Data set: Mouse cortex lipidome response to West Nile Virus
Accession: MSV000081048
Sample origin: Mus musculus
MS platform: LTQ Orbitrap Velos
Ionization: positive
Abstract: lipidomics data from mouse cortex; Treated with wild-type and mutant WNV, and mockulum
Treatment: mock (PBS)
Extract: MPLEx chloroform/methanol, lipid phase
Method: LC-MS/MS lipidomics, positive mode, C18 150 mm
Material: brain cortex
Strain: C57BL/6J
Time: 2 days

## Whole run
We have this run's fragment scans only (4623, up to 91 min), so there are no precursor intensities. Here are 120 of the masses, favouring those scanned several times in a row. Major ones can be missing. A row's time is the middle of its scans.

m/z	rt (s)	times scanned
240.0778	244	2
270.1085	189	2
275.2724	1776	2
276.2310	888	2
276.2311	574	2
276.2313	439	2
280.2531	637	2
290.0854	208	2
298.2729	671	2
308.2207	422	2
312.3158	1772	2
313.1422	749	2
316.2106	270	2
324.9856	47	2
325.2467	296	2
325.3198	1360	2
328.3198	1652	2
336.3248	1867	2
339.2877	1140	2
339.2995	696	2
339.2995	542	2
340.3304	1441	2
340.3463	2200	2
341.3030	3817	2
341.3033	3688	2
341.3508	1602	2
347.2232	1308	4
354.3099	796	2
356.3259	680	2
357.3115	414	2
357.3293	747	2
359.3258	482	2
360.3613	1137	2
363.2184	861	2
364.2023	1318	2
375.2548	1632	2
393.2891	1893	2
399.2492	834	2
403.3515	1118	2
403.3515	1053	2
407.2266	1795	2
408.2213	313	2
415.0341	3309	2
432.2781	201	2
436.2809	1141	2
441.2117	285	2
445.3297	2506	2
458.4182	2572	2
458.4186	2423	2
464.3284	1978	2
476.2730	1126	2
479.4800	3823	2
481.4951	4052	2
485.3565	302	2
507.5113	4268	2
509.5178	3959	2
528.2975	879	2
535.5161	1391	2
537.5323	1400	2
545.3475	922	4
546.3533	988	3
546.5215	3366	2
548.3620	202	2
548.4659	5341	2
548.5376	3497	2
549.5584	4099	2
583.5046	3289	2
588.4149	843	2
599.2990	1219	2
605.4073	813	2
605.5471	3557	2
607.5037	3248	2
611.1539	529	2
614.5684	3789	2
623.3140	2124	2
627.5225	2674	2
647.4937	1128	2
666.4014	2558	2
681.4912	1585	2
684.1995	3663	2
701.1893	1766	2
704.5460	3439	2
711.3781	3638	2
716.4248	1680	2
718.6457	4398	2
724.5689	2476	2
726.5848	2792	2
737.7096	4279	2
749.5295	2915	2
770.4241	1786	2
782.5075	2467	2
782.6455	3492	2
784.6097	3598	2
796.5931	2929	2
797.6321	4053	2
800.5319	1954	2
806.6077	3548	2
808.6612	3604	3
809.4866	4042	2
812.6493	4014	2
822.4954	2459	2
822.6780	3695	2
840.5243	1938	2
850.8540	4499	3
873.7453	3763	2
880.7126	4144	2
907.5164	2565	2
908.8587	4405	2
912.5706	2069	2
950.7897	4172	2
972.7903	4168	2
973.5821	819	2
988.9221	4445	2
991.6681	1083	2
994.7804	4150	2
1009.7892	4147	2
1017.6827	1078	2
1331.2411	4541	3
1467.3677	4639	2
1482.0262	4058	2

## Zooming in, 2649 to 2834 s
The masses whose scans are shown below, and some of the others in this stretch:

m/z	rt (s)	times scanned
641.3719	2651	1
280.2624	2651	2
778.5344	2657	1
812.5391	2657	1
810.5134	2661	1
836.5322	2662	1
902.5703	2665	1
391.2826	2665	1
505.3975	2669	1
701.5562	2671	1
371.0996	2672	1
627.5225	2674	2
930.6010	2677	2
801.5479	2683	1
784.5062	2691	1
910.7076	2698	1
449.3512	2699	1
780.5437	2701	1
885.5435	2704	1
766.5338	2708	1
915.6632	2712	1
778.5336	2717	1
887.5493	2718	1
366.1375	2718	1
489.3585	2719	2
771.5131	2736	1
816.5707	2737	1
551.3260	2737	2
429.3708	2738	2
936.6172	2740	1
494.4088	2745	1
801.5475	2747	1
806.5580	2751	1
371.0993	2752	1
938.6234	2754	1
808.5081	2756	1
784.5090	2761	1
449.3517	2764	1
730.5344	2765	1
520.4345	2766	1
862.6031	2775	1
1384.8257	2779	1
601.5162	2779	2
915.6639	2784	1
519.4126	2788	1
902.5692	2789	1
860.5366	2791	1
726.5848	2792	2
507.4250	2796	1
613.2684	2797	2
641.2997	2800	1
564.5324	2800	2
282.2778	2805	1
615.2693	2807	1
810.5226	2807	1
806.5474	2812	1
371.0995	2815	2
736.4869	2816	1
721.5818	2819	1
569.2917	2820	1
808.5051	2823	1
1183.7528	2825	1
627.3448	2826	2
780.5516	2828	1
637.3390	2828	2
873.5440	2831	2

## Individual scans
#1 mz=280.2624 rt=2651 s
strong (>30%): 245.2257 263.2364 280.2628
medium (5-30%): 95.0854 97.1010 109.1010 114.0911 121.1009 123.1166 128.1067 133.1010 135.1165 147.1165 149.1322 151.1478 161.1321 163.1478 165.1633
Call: Tentatively the lipid FA 18:2 amide (C18H33NO, [M+H]+).
Peak formulas, by exact mass: 280.2628: C18H34NO+ (precursor); 263.2364: C18H31O+ loss of NH3; 245.2257: C18H29+ loss of H2O + NH3; 165.1633: C12H21+ loss of C6H13NO; 163.1478: C12H19+ loss of C6H15NO; 151.1478: C11H19+ loss of C7H15NO; 149.1322: C11H17+ loss of C7H17NO; 147.1165: C11H15+; 135.1165: C10H15+ loss of C8H19NO; 133.1010: C10H13+; 128.1067: C7H14NO+ loss of C11H20; 123.1166: C9H15+ loss of C9H19NO; 121.1009: C9H13+ loss of C9H21NO; 114.0911: C6H12NO+ loss of C12H22; 109.1010: C8H13+ loss of C10H21NO; 97.1010: C7H13+ loss of C11H21NO; 95.0854: C7H11+ loss of C11H23NO

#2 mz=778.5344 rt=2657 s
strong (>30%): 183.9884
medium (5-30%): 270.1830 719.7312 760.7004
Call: Best ion formula, uncertain: C44H77NO8P+.

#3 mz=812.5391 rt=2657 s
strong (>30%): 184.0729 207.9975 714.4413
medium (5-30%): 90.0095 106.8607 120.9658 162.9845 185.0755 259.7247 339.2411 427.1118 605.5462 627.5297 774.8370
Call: Best ion formula, uncertain: C44H79NO10P+. This scan alone may not settle the call.
Peak formulas, by exact mass: 605.5462: C39H73O4+; 184.0729: C5H15NO4P+

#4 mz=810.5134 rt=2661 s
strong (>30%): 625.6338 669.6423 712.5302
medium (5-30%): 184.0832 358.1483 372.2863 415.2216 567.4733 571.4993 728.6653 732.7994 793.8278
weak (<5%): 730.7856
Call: Best ion formula, uncertain: C44H75NO10P+. The selected precursor is its M+2 isotope peak.

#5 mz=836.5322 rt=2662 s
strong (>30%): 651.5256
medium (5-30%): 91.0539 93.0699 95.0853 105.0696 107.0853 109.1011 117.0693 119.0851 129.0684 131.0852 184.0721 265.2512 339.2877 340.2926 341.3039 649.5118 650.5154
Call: Small ions: 131.0852 C10H11+, 119.0851 C9H11+, 117.0693 C9H9+, 109.1011 C8H13+, 107.0853 C8H11+, 105.0696 C8H9+, 95.0853 C7H11+, 93.0699 C7H9+, 91.0539 C7H7+.

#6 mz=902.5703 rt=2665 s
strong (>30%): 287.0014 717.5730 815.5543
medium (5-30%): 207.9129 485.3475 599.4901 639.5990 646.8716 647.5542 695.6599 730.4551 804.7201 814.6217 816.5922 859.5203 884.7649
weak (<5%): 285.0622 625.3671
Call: Best ion formula, uncertain: C47H85NO13P+. This ion alone may not settle the call.
Peak formulas, by exact mass: 815.5543: C47H77NO10+•; 625.3671: C30H58O11P+; 485.3475: C27H49O7+

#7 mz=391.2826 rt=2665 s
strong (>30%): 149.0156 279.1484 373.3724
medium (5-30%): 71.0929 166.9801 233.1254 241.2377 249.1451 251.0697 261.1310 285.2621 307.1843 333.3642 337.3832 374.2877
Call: Best ion formula, uncertain: C24H39O4+. This scan alone may not settle the call. Much of the strong signal is not assigned to this ion.

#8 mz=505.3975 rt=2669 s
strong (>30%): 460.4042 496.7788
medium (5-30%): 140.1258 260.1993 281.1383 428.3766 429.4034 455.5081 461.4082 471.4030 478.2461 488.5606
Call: Best ion formula, uncertain: C30H53N2O4+. This scan alone may not settle the call.

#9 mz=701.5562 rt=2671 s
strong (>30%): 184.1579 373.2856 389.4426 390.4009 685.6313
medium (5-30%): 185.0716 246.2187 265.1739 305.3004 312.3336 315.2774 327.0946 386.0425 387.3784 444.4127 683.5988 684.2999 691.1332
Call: Best ion formula, uncertain: C39H78N2O6P+. This scan alone may not settle the call.

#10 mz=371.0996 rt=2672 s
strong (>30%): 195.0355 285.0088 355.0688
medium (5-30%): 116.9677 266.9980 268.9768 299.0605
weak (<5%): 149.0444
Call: Likely siloxane background ion.

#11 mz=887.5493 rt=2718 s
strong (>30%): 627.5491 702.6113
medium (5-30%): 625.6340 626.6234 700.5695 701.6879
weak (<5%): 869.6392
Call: Tentatively the lipid PI 38:5 (C47H81O13P, [M+H]+). The selected precursor is its M+2 isotope peak.

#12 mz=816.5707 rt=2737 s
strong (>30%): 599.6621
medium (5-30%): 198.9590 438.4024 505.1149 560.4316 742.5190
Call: Best ion formula, uncertain: C44H83NO10P+. This scan alone may not settle the call.

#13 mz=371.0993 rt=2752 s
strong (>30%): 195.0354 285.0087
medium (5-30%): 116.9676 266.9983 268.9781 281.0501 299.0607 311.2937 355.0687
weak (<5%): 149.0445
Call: Likely siloxane background ion.

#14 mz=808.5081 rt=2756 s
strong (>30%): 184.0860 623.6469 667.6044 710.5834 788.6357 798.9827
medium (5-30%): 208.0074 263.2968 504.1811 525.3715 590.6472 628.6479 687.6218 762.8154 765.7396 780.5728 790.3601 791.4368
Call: Composition C44H75NO10P+; not identified further. This scan alone may not settle the call. Much of the strong signal is not assigned to this ion.

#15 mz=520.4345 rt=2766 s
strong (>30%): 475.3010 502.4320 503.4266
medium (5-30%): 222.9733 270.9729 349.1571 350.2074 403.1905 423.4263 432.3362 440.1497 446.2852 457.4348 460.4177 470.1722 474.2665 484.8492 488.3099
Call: Best ion formula, uncertain: C32H58NO4+. Much of the strong signal is not assigned to this ion.

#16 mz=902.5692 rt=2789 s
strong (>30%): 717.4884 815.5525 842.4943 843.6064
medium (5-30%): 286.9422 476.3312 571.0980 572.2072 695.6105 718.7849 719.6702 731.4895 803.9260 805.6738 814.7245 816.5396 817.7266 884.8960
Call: Best ion formula, uncertain: C47H85NO13P+. This ion alone may not settle the call.
Peak formulas, by exact mass: 842.4943: C44H75O13P+•; 816.5396: C43H79NO11P+ loss of C4H6O2; 717.4884: C35H74O12P+ loss of C12H11NO; 476.3312: C35H42N+; 286.9422: C5H4O12P+

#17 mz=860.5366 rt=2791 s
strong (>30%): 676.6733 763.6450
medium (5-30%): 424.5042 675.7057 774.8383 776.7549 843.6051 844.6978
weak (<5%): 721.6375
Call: Best ion formula, uncertain: C48H79NO10P+. This scan alone may not settle the call. Much of the strong signal is not assigned to this ion.

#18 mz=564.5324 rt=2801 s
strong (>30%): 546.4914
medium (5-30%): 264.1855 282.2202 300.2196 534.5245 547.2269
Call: Composition C36H70NO3+; not identified further. This scan alone may not settle the call. Much of the strong signal is not assigned to this ion.

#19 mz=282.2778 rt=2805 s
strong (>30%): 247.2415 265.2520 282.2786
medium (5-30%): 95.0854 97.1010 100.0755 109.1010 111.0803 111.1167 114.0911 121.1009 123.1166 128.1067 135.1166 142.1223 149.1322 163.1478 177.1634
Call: Tentatively the lipid FA 18:1 amide (C18H35NO, [M+H]+).
Peak formulas, by exact mass: 282.2786: C18H36NO+ (precursor); 265.2520: C18H33O+ loss of NH3; 247.2415: C18H31+ loss of H2O + NH3; 149.1322: C11H17+; 142.1223: C8H16NO+ loss of C10H20; 135.1166: C10H15+; 128.1067: C7H14NO+ loss of C11H22; 123.1166: C9H15+ loss of C9H21NO; 121.1009: C9H13+; 114.0911: C6H12NO+ loss of C12H24; 111.1167: C8H15+ loss of C10H21NO; 111.0803: C7H11O+ loss of C11H25N; 109.1010: C8H13+ loss of C10H23NO; 100.0755: C5H10NO+ loss of C13H26; 97.1010: C7H13+ loss of C11H23NO; 95.0854: C7H11+ loss of C11H25NO

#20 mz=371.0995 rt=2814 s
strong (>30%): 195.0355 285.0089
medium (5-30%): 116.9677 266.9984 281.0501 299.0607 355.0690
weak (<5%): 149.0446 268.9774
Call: Likely siloxane background ion.

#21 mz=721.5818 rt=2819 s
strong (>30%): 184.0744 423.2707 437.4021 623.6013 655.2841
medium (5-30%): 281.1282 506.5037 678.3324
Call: Best ion formula, uncertain: C39H82N2O7P+.

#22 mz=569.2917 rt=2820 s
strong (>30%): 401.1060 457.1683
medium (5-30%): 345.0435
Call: Tentative formulas, best first: C29H45O11+ 0.57. Top candidate: [M+H]+ of C29H44O11. Under C29H45O11+: assigned product ions: 457.1683 C21H29O11+, 401.1060 C17H21O11+, 345.0435 C13H13O11+.

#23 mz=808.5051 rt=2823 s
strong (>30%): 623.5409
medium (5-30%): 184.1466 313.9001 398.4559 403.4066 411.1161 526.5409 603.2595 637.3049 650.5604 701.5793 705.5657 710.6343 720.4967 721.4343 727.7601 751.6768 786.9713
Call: Best ion formula, uncertain: C44H75NO10P+. This scan alone may not settle the call.

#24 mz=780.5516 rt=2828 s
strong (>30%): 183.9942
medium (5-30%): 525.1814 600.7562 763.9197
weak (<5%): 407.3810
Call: Tentatively the lipid PC 36:5 (C44H78NO8P, [M+H]+).

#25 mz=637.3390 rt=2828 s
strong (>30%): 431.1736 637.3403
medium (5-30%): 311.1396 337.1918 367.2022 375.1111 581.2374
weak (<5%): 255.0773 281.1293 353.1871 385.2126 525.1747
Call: Tentative formulas, best first: C34H55O7P2+ 0.45.

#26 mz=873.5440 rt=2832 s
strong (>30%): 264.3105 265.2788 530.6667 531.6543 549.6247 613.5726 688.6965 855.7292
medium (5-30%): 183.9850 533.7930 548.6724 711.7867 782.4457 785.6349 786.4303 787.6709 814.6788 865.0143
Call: Best ion formula, uncertain: C46H82O13P+. This scan alone may not settle the call. Much of the strong signal is not assigned to this ion.

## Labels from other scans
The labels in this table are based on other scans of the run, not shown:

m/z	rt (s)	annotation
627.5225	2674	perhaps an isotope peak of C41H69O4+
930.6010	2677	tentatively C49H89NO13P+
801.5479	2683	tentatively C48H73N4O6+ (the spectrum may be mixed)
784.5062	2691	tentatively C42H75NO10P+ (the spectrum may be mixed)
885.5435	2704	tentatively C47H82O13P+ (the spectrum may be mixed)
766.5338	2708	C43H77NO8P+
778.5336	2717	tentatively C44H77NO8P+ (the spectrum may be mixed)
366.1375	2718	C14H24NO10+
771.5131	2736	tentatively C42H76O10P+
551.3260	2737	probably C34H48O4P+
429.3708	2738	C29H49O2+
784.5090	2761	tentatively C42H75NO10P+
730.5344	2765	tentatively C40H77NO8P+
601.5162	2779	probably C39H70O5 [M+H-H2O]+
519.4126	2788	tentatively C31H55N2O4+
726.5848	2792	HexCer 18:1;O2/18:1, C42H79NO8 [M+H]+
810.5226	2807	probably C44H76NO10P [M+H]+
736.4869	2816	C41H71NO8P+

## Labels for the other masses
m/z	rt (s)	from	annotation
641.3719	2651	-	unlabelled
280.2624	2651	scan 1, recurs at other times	tentatively FA 18:2 amide, C18H33NO [M+H]+ (perhaps background, or a peak's tail)
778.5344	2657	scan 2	tentatively C44H77NO8P+
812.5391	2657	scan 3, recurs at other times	tentatively C44H79NO10P+ (perhaps background, or a peak's tail)
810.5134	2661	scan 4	perhaps an isotope peak of C44H75NO10P+
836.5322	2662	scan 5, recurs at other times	unlabelled (perhaps background, or a peak's tail)
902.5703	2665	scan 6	tentatively C47H85NO13P+
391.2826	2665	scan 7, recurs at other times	tentatively C24H39O4+ (the spectrum may be mixed) (perhaps background, or a peak's tail)
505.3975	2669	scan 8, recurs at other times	tentatively C30H53N2O4+ (perhaps background, or a peak's tail)
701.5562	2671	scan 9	tentatively C39H78N2O6P+
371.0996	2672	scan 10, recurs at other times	probably a siloxane background ion (perhaps background, or a peak's tail)
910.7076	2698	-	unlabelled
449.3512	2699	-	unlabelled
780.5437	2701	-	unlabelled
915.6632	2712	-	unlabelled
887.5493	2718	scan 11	perhaps an isotope peak of C47H82O13P+
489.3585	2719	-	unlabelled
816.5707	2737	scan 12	tentatively C44H83NO10P+
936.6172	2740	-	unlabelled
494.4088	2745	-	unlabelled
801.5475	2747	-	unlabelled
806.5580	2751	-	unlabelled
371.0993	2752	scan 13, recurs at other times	probably a siloxane background ion (perhaps background, or a peak's tail)
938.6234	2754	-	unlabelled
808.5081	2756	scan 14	probably C44H75NO10P+ (the spectrum may be mixed)
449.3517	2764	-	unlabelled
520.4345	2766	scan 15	tentatively C32H58NO4+ (the spectrum may be mixed)
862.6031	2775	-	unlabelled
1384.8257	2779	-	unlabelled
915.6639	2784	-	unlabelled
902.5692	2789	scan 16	tentatively C47H85NO13P+
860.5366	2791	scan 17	tentatively C48H79NO10P+ (the spectrum may be mixed)
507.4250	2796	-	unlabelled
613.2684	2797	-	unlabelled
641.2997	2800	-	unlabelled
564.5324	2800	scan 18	probably C36H70NO3+ (the spectrum may be mixed)
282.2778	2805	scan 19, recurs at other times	tentatively FA 18:1 amide, C18H35NO [M+H]+, usually a lab contaminant (perhaps background, or a peak's tail)
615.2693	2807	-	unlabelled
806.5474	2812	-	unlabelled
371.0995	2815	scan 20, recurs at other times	probably a siloxane background ion (perhaps background, or a peak's tail)
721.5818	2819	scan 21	tentatively C39H82N2O7P+
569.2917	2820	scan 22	unlabelled
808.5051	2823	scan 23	tentatively C44H75NO10P+
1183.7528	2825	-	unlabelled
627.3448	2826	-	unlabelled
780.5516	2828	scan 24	tentatively PC 36:5, C44H78NO8P [M+H]+
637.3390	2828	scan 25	unlabelled
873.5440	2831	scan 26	tentatively C46H82O13P+ (the spectrum may be mixed)